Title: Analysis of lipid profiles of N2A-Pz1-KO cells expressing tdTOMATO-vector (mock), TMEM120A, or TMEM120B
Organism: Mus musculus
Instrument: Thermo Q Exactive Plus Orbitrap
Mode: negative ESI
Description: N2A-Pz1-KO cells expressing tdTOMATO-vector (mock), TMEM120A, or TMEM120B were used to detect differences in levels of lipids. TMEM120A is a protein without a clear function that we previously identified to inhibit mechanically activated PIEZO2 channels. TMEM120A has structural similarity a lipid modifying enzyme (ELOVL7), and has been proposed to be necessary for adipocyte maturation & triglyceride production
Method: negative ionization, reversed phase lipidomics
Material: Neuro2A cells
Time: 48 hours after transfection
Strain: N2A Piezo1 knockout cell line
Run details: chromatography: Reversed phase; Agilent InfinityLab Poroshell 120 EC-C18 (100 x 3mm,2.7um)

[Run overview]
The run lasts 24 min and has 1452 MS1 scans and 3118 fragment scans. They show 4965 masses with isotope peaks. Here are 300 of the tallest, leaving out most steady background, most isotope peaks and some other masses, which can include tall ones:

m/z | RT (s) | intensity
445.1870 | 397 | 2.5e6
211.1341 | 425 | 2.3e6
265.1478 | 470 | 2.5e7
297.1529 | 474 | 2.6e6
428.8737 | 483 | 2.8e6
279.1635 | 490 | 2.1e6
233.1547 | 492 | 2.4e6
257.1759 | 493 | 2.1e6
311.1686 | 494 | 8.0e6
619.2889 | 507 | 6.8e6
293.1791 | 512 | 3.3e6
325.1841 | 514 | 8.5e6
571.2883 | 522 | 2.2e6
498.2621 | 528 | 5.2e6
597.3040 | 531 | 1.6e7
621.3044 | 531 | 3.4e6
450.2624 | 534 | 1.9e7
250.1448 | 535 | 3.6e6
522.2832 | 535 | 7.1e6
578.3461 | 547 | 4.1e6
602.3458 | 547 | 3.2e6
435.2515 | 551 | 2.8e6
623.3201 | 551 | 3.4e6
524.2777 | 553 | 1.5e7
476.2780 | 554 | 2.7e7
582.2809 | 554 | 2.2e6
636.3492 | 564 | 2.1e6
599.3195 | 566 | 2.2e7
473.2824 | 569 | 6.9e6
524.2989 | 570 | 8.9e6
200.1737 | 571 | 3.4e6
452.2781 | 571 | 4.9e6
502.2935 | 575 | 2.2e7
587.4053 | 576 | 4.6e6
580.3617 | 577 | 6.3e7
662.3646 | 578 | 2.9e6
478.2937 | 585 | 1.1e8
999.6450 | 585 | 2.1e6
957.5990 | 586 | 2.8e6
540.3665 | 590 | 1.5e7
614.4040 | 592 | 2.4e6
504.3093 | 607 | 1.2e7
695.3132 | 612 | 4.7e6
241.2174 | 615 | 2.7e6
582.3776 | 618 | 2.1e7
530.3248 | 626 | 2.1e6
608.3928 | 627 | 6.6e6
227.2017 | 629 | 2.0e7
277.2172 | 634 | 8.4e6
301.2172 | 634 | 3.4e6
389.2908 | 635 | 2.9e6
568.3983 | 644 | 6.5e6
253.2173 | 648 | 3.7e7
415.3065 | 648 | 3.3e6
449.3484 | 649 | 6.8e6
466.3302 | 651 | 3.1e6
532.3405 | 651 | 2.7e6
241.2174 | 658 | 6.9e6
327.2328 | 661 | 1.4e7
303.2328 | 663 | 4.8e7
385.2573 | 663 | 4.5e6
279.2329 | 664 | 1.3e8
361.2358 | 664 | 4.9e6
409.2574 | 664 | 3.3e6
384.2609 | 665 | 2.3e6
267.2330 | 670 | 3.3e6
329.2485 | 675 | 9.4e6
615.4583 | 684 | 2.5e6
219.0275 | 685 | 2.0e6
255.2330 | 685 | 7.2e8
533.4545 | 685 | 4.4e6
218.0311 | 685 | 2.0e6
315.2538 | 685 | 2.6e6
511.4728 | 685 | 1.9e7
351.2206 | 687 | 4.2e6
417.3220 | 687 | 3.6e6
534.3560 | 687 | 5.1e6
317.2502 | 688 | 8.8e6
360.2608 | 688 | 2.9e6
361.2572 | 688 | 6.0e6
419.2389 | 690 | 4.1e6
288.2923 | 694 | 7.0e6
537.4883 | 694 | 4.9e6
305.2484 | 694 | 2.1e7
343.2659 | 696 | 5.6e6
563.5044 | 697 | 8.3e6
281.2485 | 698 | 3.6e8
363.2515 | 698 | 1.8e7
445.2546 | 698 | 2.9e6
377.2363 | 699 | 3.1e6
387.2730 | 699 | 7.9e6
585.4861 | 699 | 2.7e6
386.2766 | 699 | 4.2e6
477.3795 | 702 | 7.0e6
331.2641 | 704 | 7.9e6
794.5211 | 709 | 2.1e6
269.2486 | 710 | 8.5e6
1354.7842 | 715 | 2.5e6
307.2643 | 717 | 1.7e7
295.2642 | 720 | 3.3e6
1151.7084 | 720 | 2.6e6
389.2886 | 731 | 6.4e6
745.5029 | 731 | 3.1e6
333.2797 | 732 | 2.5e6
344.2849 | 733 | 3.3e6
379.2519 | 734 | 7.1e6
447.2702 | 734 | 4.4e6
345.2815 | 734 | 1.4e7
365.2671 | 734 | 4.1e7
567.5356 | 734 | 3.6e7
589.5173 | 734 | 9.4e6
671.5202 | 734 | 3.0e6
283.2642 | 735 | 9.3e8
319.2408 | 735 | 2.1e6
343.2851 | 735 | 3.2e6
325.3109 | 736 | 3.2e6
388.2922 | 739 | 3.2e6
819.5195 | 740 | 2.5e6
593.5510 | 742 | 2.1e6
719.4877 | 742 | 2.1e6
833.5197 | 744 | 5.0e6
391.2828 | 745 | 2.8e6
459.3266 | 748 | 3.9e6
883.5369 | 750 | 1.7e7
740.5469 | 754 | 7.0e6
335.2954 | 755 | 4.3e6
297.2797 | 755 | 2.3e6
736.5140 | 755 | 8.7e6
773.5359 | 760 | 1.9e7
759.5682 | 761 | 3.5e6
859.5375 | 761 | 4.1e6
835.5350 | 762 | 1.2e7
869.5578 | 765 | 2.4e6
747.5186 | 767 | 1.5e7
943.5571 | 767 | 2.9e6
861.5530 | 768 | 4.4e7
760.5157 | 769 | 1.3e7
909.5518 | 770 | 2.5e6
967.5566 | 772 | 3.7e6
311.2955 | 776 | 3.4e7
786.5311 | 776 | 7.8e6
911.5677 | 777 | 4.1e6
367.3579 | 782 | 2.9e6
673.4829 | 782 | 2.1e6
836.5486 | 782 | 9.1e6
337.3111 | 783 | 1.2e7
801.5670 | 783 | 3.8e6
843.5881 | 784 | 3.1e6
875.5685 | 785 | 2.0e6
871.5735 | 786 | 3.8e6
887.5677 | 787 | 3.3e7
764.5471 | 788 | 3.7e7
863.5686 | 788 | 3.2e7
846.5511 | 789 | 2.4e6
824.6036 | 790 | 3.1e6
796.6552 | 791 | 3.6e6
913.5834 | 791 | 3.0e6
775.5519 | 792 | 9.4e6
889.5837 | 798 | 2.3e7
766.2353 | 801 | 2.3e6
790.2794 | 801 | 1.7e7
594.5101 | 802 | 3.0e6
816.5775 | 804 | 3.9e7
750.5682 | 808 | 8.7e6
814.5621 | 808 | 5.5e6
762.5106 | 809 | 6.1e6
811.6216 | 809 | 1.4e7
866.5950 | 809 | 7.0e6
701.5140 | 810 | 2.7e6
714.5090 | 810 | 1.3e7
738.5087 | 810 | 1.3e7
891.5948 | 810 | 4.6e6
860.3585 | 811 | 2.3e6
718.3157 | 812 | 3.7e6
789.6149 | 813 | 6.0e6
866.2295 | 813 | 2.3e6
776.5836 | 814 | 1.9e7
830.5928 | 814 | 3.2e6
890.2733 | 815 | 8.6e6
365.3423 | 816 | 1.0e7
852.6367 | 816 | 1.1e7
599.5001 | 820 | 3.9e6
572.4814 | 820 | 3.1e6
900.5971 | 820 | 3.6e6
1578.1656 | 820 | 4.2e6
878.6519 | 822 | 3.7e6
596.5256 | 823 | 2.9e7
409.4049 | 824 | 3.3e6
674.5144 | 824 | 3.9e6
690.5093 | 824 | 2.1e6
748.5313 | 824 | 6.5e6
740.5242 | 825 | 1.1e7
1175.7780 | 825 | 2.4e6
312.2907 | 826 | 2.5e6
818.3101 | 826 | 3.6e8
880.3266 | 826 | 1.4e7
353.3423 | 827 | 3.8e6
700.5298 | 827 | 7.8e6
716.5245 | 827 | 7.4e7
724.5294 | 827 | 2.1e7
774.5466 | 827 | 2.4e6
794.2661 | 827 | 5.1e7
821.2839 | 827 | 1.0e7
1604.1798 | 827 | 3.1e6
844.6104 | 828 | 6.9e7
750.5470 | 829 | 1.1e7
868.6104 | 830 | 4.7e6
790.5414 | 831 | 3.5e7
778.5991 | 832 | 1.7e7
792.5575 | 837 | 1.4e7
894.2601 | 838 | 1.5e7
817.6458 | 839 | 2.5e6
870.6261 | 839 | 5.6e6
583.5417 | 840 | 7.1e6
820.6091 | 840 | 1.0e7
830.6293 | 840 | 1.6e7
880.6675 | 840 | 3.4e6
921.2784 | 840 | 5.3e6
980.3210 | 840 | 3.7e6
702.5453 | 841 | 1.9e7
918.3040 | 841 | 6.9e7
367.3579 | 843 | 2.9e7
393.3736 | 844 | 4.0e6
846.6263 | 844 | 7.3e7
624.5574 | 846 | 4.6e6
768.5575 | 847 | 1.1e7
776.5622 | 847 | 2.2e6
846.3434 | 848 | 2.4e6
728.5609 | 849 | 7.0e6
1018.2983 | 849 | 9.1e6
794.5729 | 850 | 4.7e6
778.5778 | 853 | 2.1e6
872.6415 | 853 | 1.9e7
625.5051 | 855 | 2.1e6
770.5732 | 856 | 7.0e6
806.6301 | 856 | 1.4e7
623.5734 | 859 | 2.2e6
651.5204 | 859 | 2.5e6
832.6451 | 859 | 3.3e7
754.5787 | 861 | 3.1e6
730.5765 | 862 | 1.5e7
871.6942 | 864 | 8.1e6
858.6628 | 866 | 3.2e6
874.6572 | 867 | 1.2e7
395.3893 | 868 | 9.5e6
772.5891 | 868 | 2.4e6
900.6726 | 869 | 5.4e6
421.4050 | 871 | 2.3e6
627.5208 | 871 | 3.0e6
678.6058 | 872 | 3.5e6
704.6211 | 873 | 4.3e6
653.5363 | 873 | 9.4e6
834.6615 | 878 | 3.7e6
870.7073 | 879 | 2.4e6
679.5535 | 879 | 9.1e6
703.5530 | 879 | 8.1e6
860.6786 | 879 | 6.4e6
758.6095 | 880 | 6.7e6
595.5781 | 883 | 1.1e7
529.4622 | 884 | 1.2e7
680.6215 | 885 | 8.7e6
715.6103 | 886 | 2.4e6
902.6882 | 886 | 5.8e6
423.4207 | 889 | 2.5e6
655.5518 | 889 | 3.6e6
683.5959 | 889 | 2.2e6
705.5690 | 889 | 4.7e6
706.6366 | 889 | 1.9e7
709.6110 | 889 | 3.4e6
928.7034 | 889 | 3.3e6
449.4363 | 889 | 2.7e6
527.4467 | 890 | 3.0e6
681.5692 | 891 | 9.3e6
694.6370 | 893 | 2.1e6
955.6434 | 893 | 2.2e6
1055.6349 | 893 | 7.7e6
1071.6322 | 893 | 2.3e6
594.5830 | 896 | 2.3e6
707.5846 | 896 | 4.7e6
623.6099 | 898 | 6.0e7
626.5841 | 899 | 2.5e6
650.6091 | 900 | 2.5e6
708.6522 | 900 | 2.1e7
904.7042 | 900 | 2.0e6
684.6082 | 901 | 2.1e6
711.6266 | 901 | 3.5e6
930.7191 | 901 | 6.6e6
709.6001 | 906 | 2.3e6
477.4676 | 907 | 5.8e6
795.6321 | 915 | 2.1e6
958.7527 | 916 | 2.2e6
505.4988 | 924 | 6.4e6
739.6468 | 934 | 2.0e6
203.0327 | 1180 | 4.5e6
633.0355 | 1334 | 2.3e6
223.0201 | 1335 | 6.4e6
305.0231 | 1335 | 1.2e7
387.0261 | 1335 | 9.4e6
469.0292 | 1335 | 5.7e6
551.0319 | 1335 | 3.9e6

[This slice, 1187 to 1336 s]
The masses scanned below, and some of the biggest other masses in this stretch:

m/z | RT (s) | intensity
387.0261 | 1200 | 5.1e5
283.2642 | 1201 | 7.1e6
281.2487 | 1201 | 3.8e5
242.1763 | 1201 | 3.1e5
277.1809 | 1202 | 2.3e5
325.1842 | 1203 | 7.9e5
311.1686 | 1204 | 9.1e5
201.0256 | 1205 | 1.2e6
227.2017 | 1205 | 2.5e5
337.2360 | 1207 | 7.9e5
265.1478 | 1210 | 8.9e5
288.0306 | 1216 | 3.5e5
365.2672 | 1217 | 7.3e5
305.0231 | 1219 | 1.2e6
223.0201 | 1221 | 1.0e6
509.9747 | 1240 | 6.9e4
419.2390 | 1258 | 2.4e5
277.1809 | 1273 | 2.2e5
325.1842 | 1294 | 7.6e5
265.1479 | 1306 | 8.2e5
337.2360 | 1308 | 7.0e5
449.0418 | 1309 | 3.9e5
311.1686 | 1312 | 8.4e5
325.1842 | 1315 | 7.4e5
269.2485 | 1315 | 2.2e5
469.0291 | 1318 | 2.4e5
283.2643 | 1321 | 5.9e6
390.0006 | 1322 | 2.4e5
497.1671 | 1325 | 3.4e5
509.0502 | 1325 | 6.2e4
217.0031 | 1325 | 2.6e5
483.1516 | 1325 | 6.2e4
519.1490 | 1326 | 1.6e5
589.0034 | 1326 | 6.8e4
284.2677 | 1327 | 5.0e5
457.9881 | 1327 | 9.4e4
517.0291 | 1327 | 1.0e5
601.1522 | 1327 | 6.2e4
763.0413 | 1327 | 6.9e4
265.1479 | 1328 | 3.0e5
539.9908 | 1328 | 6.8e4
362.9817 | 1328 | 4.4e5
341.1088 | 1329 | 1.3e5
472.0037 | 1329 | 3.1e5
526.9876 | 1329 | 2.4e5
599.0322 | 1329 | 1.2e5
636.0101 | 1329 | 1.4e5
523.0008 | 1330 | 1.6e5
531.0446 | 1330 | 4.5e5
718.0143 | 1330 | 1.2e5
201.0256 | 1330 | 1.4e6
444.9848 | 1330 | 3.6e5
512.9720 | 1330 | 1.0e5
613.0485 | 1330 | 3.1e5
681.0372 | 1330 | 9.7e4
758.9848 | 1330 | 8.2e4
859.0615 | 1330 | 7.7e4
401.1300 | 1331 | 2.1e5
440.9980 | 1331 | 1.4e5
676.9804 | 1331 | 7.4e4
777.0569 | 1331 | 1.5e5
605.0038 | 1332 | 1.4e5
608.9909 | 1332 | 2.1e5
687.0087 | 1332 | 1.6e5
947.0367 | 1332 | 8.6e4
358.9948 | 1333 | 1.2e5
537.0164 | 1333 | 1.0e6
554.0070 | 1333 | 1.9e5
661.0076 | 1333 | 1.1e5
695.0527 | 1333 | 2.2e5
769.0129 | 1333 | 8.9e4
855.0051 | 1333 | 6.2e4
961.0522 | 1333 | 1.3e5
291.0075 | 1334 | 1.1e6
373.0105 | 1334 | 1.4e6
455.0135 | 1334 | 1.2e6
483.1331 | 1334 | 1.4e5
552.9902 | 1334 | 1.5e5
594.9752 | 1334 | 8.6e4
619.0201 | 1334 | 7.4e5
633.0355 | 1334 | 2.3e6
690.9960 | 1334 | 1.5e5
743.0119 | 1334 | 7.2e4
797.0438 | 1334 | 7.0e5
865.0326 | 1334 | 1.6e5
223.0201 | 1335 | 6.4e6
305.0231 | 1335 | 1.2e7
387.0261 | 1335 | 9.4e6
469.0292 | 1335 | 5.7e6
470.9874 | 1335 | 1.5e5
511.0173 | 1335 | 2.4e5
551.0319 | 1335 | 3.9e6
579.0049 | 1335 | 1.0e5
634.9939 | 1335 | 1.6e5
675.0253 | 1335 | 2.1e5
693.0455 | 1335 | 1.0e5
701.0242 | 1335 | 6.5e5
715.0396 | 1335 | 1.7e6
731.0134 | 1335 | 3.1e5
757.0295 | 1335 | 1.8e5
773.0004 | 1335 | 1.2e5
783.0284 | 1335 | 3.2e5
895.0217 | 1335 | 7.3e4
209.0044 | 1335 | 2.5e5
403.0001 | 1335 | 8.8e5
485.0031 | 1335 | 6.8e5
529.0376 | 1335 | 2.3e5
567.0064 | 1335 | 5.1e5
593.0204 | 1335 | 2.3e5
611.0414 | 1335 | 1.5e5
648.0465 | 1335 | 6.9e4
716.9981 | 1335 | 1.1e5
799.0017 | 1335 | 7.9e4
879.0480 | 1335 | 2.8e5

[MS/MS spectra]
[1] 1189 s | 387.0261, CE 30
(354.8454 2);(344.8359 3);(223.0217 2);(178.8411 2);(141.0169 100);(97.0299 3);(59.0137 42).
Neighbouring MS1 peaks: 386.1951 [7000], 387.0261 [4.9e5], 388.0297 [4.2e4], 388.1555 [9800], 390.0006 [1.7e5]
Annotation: Likely salt cluster ion: C10H15O10Na4-.

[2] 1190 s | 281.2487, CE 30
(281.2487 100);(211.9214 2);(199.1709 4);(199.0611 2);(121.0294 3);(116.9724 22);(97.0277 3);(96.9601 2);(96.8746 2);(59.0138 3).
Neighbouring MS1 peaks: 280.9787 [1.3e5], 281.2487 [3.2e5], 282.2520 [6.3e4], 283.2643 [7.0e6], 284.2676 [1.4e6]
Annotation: Tentative composition C18H33O2-.

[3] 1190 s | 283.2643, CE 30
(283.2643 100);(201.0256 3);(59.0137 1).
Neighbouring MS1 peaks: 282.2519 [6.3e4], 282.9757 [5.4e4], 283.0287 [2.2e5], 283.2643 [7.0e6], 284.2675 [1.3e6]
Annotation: Composition C18H35O2-; not identified further.

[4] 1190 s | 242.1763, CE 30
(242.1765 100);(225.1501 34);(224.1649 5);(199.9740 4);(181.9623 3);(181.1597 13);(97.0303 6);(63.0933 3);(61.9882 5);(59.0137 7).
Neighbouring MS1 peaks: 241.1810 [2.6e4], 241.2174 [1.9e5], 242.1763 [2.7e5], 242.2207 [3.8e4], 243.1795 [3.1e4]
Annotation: Assigned ions: 225.1501 C13H21O3-, 224.1649 C13H22NO2-, 181.1597 C12H21O-, 97.0303 C5H5O2-, 59.0137 C2H3O2-. Composition C13H24NO3-; not identified further.

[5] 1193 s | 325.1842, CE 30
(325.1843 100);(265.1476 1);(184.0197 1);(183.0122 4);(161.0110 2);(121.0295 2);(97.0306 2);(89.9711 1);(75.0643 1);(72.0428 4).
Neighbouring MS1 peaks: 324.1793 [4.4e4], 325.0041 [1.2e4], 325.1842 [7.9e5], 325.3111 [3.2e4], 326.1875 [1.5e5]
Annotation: Ion C18H29O3S-, likely [M-H]- of C18H30O3S; structure open. This scan alone may not settle the call.

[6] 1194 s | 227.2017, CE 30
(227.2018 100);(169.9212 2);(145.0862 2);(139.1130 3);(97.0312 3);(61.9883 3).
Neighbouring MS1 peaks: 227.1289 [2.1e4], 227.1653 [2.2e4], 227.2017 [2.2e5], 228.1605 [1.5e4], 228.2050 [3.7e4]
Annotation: Composition C14H27O2-; not identified further.

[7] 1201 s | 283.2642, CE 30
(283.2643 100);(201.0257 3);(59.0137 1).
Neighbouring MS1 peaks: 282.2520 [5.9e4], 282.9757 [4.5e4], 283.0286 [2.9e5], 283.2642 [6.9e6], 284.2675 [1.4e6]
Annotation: Composition C18H35O2-; not identified further.

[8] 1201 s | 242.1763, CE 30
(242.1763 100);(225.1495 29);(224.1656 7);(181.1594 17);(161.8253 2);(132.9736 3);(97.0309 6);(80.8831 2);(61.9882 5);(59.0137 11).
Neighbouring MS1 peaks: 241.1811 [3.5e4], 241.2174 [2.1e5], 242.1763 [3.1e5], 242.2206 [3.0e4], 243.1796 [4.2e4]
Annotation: Composition C13H24NO3-; not identified further.

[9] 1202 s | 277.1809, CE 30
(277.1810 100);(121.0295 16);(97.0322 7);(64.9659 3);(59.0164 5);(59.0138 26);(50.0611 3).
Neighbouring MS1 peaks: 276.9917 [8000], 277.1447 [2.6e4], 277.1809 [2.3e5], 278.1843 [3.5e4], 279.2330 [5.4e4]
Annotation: Assigned ions: 121.0295 C7H5O2-, 59.0138 C2H3O2-. Composition C17H25O3-; not identified further.

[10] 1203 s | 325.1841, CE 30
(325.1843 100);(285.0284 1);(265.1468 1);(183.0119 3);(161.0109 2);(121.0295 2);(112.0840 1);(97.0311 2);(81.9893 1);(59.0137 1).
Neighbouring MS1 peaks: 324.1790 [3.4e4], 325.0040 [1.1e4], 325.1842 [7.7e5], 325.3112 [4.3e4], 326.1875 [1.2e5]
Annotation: Ion C18H29O3S-, likely [M-H]- of C18H30O3S; structure open. This scan alone may not settle the call.

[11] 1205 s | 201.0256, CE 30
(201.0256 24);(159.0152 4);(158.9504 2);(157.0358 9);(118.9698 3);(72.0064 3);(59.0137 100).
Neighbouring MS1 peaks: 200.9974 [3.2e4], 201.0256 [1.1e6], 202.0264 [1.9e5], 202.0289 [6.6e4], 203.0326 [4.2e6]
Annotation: Ranked ion formulas (unconfirmed): C5H5N4O5-, score 0.12.

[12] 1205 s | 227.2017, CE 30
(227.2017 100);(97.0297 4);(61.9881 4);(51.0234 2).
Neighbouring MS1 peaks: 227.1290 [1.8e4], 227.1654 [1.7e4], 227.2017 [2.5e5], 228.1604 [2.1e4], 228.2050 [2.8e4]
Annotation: Composition C14H27O2-; not identified further.

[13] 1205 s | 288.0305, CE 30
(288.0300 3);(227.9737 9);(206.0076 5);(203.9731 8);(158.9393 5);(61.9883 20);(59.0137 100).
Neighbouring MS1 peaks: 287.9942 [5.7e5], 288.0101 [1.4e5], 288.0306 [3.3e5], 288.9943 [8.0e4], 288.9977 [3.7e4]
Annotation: Ranked ion formulas (unconfirmed): C7H15NO7PS-, score 0.09. Low-mass fragments fit 59.0137 C2H3O2-. The spectrum may be mixed.

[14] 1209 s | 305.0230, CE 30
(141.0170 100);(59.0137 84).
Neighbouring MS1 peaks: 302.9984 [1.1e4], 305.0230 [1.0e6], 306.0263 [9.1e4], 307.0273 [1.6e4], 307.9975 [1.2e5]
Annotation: Likely salt cluster ion: C8H12O8Na3-.

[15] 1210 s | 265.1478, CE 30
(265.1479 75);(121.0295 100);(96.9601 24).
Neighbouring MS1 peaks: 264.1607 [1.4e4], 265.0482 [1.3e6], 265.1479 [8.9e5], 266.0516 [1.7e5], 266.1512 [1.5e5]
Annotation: Tentative composition C12H25O4S-. The spectrum may be mixed.

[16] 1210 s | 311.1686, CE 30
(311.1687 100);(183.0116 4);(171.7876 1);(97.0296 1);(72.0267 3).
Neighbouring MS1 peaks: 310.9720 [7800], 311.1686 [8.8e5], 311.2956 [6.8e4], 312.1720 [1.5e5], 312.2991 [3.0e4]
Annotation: Tentative composition C17H27O3S-.
Possible structures for C17H28O3S [M-H]- (probability): 0.23 C11-LAS, CCCCCCC(CCCC)c1ccc(S(=O)(=O)O)cc1 | 0.06 4-undecan-3-ylbenzenesulfonic acid, CCCCCCCCC(CC)c1ccc(S(=O)(=O)O)cc1 | 0.71 none of these

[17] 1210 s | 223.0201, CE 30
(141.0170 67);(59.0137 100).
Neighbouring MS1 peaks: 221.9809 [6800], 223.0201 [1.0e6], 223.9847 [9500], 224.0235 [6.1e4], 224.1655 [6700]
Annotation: Likely salt cluster ion: C6H9O6Na2-.

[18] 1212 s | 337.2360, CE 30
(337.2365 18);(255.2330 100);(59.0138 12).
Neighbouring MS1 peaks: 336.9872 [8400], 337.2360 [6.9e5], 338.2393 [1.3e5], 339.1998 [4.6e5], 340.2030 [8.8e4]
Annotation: Composition C18H34NaO4-; not identified further. Another ion of the same compound would help confirm this.

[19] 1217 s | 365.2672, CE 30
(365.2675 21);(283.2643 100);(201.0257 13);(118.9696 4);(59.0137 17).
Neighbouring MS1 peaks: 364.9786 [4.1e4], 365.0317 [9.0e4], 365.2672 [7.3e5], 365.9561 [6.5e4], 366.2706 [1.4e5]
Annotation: Ranked ion formulas (unconfirmed): C20H36F3O2-, score 0.09. Low-mass fragments fit 59.0137 C2H3O2-.

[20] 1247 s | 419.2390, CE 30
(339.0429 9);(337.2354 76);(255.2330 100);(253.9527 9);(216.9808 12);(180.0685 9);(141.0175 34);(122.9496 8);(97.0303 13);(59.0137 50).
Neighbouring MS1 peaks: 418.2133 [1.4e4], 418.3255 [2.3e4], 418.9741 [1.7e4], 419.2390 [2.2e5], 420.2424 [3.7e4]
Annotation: Low-mass fragments fit 97.0303 C5H5O2-, 59.0137 C2H3O2-.

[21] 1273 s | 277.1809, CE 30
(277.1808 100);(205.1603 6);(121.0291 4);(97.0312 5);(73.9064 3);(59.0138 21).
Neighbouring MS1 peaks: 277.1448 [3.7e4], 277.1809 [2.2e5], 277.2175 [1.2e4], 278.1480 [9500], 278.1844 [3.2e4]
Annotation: Ion C17H25O3-, likely [M-H]- of C17H26O3; structure open.

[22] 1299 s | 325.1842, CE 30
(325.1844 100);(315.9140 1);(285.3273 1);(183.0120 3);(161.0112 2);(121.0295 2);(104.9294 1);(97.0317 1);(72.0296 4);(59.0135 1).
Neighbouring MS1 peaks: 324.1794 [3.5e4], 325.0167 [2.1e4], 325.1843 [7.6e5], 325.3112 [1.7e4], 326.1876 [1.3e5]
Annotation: Fragment formulas: 183.0120 C8H7O3S-, 121.0295 C7H5O2-, 59.0135 C2H3O2-. Ion C18H29O3S-, likely [M-H]- of C18H30O3S; structure open.

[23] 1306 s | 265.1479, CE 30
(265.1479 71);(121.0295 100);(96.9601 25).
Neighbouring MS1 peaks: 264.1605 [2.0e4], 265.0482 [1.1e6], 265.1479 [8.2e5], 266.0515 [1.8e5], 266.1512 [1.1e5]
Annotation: Composition C12H25O4S-; not identified further. The spectrum may be mixed.

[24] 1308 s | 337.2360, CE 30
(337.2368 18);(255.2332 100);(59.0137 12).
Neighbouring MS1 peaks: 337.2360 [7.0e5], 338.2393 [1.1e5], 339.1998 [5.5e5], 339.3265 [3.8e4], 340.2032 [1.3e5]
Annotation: Tentative composition C18H34NaO4-. Another ion of the same compound would help confirm this.

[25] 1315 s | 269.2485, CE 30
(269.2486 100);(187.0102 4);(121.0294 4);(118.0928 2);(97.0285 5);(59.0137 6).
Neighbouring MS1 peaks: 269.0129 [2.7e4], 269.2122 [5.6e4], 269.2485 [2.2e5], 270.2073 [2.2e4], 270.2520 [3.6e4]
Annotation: Tentative composition C17H33O2-.

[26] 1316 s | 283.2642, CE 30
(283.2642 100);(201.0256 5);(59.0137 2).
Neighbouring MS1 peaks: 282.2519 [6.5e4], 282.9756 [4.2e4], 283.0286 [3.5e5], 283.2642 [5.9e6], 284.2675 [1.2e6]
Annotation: Composition C18H35O2-; not identified further.

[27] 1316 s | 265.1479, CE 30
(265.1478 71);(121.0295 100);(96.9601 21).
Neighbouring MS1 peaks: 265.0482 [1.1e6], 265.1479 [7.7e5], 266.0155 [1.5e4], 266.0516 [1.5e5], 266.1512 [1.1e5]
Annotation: Tentative composition C12H25O4S-. The spectrum may be mixed.

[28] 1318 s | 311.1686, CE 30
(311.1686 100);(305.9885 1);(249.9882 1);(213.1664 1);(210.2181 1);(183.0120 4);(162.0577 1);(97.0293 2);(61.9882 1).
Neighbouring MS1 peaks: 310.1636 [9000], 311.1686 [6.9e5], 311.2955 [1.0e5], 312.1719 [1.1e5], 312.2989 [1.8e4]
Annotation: Tentative composition C17H27O3S-.

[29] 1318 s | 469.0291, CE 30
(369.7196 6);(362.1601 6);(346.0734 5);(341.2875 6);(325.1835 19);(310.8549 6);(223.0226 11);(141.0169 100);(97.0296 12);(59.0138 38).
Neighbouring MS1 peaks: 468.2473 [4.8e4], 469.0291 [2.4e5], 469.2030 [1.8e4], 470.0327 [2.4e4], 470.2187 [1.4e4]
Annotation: Likely salt cluster ion: C12H18O12Na5-. This scan alone may not settle the call.

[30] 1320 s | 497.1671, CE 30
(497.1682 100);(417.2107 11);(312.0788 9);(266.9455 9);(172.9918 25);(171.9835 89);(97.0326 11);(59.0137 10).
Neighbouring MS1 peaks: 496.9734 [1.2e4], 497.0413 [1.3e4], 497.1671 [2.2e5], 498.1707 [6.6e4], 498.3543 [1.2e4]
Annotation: Ion C24H33O7S2-, likely [M-H]- of C24H34O7S2; structure open. This scan alone may not settle the call.
Possible structures for C24H34O7S2 [M-H]- (probability): 0.09 3-dodecyl-4-(4-sulfophenoxy)benzenesulfonic acid, CCCCCCCCCCCCc1cc(S(=O)(=O)O)ccc1Oc1ccc(S(=O)(=O)O)cc1 | 0.09 4-dodecyl-2-(4-sulfophenoxy)benzenesulfonic acid, CCCCCCCCCCCCc1ccc(S(=O)(=O)O)c(Oc2ccc(S(=O)(=O)O)cc2)c1 | 0.07 2-dodecyl-4-(4-sulfophenoxy)benzenesulfonic acid, CCCCCCCCCCCCc1cc(Oc2ccc(S(=O)(=O)O)cc2)ccc1S(=O)(=O)O | 0.05 5-dodecyl-2-(4-sulfophenoxy)benzenesulfonic acid, CCCCCCCCCCCCc1ccc(Oc2ccc(S(=O)(=O)O)cc2)c(S(=O)(=O)O)c1 | 0.70 none of these

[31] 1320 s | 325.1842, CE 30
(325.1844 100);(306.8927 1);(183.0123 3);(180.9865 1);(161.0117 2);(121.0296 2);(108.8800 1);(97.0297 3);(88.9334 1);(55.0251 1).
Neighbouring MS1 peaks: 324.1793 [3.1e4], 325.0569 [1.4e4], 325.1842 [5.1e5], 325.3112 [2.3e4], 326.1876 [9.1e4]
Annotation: Ion C18H29O3S-, likely [M-H]- of C18H30O3S; structure open. Class: Benzene and substituted derivatives. This scan alone may not settle the call.

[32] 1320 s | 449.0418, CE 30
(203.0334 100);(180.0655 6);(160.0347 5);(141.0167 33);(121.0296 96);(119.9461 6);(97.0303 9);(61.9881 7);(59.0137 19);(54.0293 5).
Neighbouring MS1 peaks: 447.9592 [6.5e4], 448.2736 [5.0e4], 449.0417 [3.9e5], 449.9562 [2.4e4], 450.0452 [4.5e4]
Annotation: Ranked ion formulas (unconfirmed): C23H14FN2O3S2-, score 0.24. Low-mass fragments fit 97.0303 C5H5O2-, 59.0137 C2H3O2-.

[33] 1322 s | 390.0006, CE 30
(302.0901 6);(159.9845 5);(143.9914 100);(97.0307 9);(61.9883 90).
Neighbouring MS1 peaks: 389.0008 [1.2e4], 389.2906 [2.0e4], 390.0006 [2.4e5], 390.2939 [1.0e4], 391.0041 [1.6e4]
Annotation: Likely salt cluster ion: C8H12NO11Na4-.

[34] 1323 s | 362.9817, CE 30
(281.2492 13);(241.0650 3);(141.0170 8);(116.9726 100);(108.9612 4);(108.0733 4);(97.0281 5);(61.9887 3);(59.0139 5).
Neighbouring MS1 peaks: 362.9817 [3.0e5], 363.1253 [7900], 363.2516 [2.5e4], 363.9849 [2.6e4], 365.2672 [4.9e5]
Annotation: Likely salt cluster ion: C8H12O8ClNa4-.

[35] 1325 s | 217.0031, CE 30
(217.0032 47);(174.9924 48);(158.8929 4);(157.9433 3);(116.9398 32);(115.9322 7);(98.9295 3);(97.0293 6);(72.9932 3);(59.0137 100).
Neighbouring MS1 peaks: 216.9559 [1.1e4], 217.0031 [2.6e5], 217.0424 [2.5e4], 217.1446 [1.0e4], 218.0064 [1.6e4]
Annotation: Precursor loses C2H2O to 174.9924. Low-mass fragments fit 59.0137 C2H3O2-.

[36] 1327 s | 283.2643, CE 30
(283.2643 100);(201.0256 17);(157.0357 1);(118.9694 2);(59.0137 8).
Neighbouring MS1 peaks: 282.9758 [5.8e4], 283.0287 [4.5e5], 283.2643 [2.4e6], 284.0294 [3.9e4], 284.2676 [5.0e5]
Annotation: Tentative composition C18H35O2-.

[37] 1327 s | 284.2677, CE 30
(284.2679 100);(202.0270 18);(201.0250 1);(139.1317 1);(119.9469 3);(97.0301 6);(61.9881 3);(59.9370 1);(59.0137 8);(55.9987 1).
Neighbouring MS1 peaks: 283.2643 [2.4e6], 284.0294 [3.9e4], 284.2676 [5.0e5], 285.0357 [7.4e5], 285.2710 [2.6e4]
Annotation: Tentative composition C18H35O2-. What was isolated is the M+1 isotope of that ion.

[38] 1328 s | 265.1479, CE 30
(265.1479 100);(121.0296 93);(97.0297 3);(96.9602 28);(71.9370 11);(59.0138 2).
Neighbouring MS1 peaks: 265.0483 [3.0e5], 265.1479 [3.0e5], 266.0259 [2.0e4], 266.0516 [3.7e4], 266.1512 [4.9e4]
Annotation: Composition C12H25O4S-; not identified further. The spectrum may be mixed.

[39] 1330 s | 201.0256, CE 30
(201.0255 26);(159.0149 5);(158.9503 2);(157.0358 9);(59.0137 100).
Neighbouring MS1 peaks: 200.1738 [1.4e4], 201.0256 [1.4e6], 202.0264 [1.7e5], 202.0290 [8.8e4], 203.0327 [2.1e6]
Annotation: Ranked ion formulas (unconfirmed): C5H5N4O5-, score 0.12.

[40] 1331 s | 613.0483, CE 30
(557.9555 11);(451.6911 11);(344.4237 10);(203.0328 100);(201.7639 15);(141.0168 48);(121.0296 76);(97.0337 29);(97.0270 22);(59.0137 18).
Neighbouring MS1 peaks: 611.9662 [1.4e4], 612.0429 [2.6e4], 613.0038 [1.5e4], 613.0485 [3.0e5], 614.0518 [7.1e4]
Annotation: Low-mass fragments fit 59.0137 C2H3O2-.

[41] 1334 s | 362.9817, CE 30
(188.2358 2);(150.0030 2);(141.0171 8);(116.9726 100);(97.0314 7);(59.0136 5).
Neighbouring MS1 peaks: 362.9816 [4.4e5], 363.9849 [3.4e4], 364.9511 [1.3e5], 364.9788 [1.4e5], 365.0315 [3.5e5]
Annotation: Likely salt cluster ion: C8H12O8ClNa4-.

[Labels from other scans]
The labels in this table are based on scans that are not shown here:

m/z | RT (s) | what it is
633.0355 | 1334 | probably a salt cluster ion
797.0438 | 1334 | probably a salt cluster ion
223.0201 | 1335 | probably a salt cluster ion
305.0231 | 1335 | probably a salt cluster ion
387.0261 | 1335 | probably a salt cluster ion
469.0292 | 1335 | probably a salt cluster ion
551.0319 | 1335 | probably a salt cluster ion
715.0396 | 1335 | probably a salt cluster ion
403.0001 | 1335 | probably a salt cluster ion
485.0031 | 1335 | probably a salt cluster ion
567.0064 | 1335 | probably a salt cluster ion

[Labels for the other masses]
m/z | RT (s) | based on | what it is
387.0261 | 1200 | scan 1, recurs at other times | probably a salt cluster ion (perhaps background, or a peak's tail)
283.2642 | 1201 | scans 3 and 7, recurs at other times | probably C18H35O2- (perhaps background, or a peak's tail)
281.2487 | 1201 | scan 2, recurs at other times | tentatively C18H33O2- (perhaps background, or a peak's tail)
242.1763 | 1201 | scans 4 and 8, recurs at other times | C13H24NO3- (perhaps background, or a peak's tail)
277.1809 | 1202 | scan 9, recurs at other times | C17H25O3- (perhaps background, or a peak's tail)
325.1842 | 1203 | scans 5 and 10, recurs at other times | probably C18H30O3S [M-H]- (perhaps background, or a peak's tail)
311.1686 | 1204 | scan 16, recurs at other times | tentatively C17H27O3S- (perhaps background, or a peak's tail)
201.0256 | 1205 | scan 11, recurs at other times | unknown (perhaps background, or a peak's tail)
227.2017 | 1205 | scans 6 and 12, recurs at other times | probably C14H27O2- (perhaps background, or a peak's tail)
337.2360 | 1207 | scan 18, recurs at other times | probably C18H34NaO4- (perhaps background, or a peak's tail)
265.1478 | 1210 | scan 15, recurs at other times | tentatively C12H25O4S- (the spectrum may be mixed) (perhaps background, or a peak's tail)
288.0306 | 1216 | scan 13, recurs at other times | unknown (perhaps background, or a peak's tail)
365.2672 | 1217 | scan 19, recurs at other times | unknown (perhaps background, or a peak's tail)
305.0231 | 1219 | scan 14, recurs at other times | probably a salt cluster ion (perhaps background, or a peak's tail)
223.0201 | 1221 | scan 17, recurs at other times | probably a salt cluster ion (perhaps background, or a peak's tail)
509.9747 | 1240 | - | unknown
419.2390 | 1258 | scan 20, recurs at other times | unknown (perhaps background, or a peak's tail)
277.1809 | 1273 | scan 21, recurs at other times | probably C17H26O3 [M-H]- (perhaps background, or a peak's tail)
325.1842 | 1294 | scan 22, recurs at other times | probably C18H30O3S [M-H]- (perhaps background, or a peak's tail)
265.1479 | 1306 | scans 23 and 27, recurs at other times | probably C12H25O4S- (the spectrum may be mixed) (perhaps background, or a peak's tail)
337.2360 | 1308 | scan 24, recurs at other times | tentatively C18H34NaO4- (perhaps background, or a peak's tail)
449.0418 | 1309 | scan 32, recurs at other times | unknown (perhaps background, or a peak's tail)
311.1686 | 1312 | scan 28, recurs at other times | tentatively C17H27O3S- (perhaps background, or a peak's tail)
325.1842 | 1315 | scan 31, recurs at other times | probably C18H30O3S [M-H]- (perhaps background, or a peak's tail)
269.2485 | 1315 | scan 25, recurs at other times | tentatively C17H33O2- (perhaps background, or a peak's tail)
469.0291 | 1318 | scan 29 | probably a salt cluster ion
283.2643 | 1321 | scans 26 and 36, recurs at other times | probably C18H35O2- (perhaps background, or a peak's tail)
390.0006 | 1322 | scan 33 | probably a salt cluster ion
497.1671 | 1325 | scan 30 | probably C24H34O7S2 [M-H]-
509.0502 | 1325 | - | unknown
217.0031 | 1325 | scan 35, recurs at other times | unknown (perhaps background, or a peak's tail)
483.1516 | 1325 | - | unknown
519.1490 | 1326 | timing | probably [M+Na-2H]- of the molecule that gives 497.1671 (C24H34O7S2)
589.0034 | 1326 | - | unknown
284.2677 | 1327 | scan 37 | perhaps an isotope peak of C18H35O2-
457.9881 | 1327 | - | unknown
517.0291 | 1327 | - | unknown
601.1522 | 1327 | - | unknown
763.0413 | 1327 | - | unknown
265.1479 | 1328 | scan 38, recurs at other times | probably C12H25O4S- (the spectrum may be mixed) (perhaps background, or a peak's tail)
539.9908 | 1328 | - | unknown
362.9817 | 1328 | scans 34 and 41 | probably a salt cluster ion
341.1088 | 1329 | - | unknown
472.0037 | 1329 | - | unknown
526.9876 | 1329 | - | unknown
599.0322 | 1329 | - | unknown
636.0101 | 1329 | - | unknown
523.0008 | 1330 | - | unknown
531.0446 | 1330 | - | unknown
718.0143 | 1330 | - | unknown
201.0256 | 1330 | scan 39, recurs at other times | unknown (perhaps background, or a peak's tail)
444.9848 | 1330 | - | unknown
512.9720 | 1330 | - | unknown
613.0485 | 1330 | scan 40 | unknown
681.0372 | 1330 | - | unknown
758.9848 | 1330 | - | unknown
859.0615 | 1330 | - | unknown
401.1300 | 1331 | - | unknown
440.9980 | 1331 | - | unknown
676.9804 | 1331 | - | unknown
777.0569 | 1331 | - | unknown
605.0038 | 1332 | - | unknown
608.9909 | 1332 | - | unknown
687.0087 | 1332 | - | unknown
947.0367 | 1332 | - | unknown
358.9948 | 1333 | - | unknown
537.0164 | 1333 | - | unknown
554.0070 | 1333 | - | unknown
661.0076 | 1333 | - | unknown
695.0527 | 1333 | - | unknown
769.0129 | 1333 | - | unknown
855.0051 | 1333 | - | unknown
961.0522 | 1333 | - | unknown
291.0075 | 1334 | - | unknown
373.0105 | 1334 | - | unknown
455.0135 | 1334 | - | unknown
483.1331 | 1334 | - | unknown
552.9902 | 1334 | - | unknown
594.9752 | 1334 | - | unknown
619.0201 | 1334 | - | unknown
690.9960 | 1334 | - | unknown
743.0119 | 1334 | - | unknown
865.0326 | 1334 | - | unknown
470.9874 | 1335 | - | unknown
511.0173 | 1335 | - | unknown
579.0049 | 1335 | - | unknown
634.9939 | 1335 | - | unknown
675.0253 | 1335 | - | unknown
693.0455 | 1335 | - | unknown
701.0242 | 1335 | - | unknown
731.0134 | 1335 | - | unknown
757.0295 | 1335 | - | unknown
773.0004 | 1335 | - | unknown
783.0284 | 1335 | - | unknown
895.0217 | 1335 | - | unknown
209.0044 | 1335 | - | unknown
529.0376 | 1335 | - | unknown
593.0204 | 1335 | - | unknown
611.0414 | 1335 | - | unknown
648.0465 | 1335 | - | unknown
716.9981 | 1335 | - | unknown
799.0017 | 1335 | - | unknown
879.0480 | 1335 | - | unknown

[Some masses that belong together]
- At 1325 s, 2 masses probably come from one molecule, C24H34O7S2: 497.1671 [M-H]- and 519.1490 [M+Na-2H]-.